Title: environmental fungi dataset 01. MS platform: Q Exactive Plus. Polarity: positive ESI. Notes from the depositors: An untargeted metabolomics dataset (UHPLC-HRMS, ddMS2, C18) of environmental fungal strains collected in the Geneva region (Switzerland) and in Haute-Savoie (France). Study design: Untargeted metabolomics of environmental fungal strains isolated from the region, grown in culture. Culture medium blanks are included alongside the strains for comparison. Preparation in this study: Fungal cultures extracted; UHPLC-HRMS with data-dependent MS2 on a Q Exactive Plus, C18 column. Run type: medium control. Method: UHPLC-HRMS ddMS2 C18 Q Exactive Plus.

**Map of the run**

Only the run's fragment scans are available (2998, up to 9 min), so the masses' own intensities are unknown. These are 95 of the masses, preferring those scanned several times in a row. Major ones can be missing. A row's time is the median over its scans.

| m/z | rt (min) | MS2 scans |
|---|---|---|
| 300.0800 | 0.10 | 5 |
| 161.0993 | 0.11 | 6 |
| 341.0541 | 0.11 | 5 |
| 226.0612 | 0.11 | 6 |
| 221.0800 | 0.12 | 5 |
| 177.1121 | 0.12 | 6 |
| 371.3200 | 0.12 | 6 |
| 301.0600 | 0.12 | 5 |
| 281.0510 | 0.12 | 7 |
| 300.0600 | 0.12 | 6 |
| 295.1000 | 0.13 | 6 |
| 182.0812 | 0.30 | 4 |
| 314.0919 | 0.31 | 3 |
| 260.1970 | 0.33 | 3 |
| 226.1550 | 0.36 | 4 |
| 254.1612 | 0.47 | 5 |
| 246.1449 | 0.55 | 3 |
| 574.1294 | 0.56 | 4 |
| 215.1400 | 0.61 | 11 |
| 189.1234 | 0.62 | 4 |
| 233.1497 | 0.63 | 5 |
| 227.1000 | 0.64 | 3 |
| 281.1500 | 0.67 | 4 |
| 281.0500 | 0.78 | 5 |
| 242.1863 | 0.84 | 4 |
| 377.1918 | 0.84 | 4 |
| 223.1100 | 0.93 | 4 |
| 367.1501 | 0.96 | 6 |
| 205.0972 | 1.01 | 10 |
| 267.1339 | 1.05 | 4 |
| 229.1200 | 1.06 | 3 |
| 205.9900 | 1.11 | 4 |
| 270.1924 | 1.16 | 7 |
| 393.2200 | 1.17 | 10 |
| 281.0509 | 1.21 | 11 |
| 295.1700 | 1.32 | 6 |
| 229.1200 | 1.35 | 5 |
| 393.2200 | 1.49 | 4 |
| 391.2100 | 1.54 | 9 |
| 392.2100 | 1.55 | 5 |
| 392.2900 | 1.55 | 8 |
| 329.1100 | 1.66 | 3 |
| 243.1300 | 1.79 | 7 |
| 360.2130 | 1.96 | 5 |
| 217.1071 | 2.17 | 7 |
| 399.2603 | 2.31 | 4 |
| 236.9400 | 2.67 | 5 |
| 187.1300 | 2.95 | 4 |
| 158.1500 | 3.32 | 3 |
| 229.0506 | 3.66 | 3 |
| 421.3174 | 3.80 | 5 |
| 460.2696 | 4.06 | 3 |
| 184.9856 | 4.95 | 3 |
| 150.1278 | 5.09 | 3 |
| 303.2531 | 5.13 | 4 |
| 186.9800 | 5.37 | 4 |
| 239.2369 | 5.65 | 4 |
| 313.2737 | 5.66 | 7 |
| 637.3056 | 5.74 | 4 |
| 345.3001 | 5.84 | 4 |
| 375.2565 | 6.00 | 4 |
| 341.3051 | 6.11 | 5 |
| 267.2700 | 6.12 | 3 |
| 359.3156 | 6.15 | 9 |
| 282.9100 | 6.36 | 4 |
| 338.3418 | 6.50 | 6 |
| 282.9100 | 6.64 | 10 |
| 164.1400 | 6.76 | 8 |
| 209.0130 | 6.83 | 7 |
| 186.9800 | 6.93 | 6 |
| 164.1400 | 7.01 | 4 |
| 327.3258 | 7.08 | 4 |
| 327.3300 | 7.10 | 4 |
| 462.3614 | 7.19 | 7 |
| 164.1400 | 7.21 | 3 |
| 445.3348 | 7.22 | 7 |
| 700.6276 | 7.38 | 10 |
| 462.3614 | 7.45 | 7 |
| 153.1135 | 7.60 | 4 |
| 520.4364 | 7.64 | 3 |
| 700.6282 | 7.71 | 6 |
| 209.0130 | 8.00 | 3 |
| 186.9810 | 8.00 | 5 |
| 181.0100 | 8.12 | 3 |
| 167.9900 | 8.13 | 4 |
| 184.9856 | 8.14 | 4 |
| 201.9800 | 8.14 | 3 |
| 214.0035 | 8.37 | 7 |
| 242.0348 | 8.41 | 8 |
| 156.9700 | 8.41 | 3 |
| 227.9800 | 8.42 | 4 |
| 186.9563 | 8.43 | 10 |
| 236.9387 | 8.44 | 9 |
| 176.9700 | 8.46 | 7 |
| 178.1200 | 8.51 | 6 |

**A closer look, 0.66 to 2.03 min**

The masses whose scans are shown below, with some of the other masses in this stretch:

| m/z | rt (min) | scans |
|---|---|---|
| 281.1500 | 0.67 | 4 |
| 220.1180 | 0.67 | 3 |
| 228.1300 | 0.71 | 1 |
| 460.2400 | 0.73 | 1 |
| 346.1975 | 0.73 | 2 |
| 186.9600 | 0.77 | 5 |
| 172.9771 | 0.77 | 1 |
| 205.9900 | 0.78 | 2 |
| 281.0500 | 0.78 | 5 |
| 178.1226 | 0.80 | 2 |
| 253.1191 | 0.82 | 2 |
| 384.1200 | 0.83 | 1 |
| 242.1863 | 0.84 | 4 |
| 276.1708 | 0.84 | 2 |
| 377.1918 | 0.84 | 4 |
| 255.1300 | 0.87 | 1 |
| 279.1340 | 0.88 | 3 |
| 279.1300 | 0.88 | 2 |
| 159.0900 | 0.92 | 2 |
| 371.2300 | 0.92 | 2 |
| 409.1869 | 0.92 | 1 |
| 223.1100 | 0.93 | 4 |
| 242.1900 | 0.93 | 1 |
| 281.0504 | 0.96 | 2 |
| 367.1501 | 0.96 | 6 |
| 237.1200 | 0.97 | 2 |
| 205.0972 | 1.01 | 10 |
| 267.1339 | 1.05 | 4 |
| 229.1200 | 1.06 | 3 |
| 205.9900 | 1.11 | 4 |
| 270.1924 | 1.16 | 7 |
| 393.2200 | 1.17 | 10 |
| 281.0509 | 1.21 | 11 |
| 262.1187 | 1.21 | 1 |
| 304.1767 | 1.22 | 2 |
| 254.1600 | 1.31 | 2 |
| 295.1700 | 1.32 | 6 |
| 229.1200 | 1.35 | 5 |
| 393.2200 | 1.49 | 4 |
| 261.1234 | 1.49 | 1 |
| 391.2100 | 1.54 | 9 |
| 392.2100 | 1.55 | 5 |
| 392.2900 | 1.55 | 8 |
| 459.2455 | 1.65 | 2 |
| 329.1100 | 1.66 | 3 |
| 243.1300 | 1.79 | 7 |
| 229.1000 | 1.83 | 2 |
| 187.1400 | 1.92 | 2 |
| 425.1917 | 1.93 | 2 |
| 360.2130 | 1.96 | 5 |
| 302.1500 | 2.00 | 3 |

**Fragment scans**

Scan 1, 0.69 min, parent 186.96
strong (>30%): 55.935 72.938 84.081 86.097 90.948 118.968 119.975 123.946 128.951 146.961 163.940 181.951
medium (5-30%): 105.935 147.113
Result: Reads as inorganic or metal-containing ion. (p = 0.80)

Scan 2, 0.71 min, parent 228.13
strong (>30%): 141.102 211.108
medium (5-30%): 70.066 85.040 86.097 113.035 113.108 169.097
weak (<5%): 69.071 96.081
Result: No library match. Formula: undetermined.

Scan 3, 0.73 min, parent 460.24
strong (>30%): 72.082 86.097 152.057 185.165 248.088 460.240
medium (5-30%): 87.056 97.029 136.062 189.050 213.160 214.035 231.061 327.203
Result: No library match. Formula: undetermined.

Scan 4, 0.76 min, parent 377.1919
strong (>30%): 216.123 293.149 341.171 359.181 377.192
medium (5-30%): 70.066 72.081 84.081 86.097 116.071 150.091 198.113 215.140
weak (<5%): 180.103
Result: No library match. Formula: undetermined.

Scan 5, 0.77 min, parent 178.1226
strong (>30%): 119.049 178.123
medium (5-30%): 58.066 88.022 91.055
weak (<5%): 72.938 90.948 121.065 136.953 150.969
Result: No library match. Formula: undetermined.

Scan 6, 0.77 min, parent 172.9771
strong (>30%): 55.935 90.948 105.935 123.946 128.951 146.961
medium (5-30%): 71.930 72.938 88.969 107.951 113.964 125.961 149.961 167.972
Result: Reads as inorganic or metal-containing ion. (p = 0.80)

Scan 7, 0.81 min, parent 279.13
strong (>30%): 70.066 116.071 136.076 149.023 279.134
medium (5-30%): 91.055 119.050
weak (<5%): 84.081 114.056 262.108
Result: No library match. Formula: undetermined.

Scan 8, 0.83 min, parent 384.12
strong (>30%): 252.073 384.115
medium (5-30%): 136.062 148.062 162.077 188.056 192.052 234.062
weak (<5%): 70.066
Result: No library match. Formula: undetermined.

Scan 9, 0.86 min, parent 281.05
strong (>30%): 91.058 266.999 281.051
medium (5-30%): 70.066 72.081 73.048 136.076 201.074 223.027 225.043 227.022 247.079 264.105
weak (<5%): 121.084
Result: Reads as siloxane background ion. (p = 0.95)

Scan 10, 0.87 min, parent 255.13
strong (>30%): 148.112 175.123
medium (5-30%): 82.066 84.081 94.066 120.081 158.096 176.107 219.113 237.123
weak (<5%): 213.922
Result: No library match. Formula: undetermined.

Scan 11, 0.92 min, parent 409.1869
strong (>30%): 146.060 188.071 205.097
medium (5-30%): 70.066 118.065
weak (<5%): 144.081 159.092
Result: Tryptophan, C11H12N2O2, [2M+H]+, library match (level 2). SMILES NC(Cc1c[nH]c2ccccc12)C(=O)O.
Fragment ions: 205.097: C11H13N2O2+ | 188.071: C11H10NO2+ (*C(Cc1c[nH]c2ccccc12)C(=O)O) | 159.092: C10H11N2+ tryptophan immonium | 146.060: C9H8NO+ | 144.081: C10H10N+ | 118.065: C8H8N+ (*c1c[nH]c2ccccc12)

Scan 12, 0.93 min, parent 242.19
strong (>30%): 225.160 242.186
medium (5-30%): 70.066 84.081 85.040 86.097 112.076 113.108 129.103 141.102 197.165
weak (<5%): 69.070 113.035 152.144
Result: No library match. Formula: undetermined.

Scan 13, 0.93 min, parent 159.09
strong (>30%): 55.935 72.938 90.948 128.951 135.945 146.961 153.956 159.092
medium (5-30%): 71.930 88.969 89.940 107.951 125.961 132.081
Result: Reads as inorganic or metal-containing ion. (p = 0.80)

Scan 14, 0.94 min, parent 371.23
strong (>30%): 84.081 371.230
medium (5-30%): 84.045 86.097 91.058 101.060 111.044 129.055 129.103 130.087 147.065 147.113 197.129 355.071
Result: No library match. Formula: undetermined.

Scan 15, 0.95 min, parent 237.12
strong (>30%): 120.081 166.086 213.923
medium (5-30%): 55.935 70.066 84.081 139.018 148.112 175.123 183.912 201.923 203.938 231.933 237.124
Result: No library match. Formula: undetermined.

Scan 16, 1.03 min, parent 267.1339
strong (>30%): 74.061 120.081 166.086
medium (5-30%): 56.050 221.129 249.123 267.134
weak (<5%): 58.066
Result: H-Thr-Phe-OH, C13H18N2O4, [M+H]+, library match (level 2). SMILES C(=O)(O)C(Cc1ccccc1)NC(=O)C(N)C(C)O.
Fragment ions: 267.134: precursor | 249.123: C13H17N2O3+ | 221.129: C12H17N2O2+ | 166.086: C9H12NO2+ (*NC(Cc1ccccc1)C(=O)O) | 120.081: C8H10N+ phenylalanine immonium | 74.061: C3H8NO+ | 58.066: C3H8N+ | 56.050: C3H6N+

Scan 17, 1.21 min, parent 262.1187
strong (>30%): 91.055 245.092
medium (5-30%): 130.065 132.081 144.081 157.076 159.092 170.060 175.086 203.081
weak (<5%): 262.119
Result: Neutral formula C13H15N3O3 ([M+H]+); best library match Trp-gly, SMILES NC(Cc1c[nH]c2ccccc12)C(=O)NCC(=O)O.
Fragment ions: 262.119: precursor | 245.092: C13H13N2O3+ | 203.081: C11H11N2O2+ | 170.060: C11H8NO+ | 159.092: C10H11N2+ tryptophan immonium | 144.081: C10H10N+ | 132.081: C9H10N+ (*Cc1c[nH]c2ccccc12) | 130.065: C9H8N+ indolylmethyl (quinolinium)

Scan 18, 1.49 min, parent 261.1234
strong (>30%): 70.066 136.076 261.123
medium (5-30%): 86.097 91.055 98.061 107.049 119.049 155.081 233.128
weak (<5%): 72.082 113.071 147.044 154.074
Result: [M+H]+ of cyclo(tyrosyl-prolyl) (C14H16N2O3); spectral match. O=C1C(Cc2ccc(O)cc2)N=C(O)C2CCCN12.
Fragment ions: 261.123: precursor | 233.128: C13H17N2O2+ | 155.081: C7H11N2O2+ (*C1N=C(O)C2CCCN2C1=O) | 147.044: C9H7O2+ | 136.076: C8H10NO+ tyrosine immonium | 119.049: C8H7O+ | 113.071: C5H9N2O+ | 107.049: C7H7O+ hydroxybenzyl | 98.061: C5H8NO+ | 70.066: C4H8N+ pyrrolinium (proline/pyrrolidine immonium)

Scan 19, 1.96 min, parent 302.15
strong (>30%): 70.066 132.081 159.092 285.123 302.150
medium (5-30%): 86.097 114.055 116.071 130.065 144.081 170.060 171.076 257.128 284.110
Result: Level 3: C16H19N3O3 | [M+H]+ | trp-pro or isomer | NC(Cc1c[nH]c2ccccc12)C(=O)N1CCCC1C(=O)O.
Fragment ions: 302.150: precursor | 285.123: C16H17N2O3+ | 257.128: C15H17N2O2+ | 170.060: C11H8NO+ | 159.092: C10H11N2+ | 144.081: C10H10N+ | 132.081: C9H10N+

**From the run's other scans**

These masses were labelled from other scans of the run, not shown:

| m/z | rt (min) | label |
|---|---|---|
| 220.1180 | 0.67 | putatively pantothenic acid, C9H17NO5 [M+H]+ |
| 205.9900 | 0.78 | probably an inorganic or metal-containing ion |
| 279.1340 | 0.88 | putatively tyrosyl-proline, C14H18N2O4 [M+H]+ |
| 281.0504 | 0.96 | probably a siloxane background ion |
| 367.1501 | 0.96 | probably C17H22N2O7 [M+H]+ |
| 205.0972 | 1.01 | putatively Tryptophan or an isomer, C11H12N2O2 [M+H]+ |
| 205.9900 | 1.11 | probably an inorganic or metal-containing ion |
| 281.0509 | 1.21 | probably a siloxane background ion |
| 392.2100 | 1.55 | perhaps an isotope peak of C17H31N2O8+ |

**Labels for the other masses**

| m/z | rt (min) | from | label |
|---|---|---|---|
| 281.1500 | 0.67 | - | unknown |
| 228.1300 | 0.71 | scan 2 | unknown |
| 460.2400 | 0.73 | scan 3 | unknown |
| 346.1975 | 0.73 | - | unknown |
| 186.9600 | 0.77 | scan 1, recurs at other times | probably an inorganic or metal-containing ion (perhaps background, or a peak's tail) |
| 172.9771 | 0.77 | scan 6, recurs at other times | probably an inorganic or metal-containing ion (perhaps background, or a peak's tail) |
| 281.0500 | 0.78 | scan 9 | probably a siloxane background ion |
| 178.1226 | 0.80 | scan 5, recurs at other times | unknown (perhaps background, or a peak's tail) |
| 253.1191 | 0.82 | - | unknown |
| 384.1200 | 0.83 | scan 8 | unknown |
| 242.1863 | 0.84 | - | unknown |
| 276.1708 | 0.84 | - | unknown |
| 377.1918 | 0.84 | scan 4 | unknown |
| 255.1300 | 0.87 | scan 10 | unknown |
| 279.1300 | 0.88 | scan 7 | unknown |
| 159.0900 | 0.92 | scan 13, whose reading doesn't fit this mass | unknown |
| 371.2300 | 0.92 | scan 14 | unknown |
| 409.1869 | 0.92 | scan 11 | putatively Tryptophan, C11H12N2O2 [2M+H]+ |
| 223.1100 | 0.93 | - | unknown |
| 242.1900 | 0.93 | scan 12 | unknown |
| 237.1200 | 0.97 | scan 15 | unknown |
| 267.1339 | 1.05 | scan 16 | putatively H-Thr-Phe-OH, C13H18N2O4 [M+H]+ |
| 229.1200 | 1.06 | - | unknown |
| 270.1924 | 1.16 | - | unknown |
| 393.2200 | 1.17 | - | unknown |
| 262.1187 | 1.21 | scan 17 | putatively Trp-gly, C13H15N3O3 [M+H]+ |
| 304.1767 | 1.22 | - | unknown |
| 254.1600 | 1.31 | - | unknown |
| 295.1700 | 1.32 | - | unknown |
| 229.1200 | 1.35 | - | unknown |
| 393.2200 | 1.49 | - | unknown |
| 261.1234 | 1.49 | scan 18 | putatively cyclo(tyrosyl-prolyl), C14H16N2O3 [M+H]+ |
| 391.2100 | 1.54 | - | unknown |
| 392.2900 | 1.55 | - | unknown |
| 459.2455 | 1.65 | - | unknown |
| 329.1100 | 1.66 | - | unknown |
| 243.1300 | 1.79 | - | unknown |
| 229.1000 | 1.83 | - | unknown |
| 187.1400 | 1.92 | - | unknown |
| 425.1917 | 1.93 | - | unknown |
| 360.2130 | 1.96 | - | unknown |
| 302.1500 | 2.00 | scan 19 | tentatively trp-pro or an isomer, C16H19N3O3 [M+H]+ |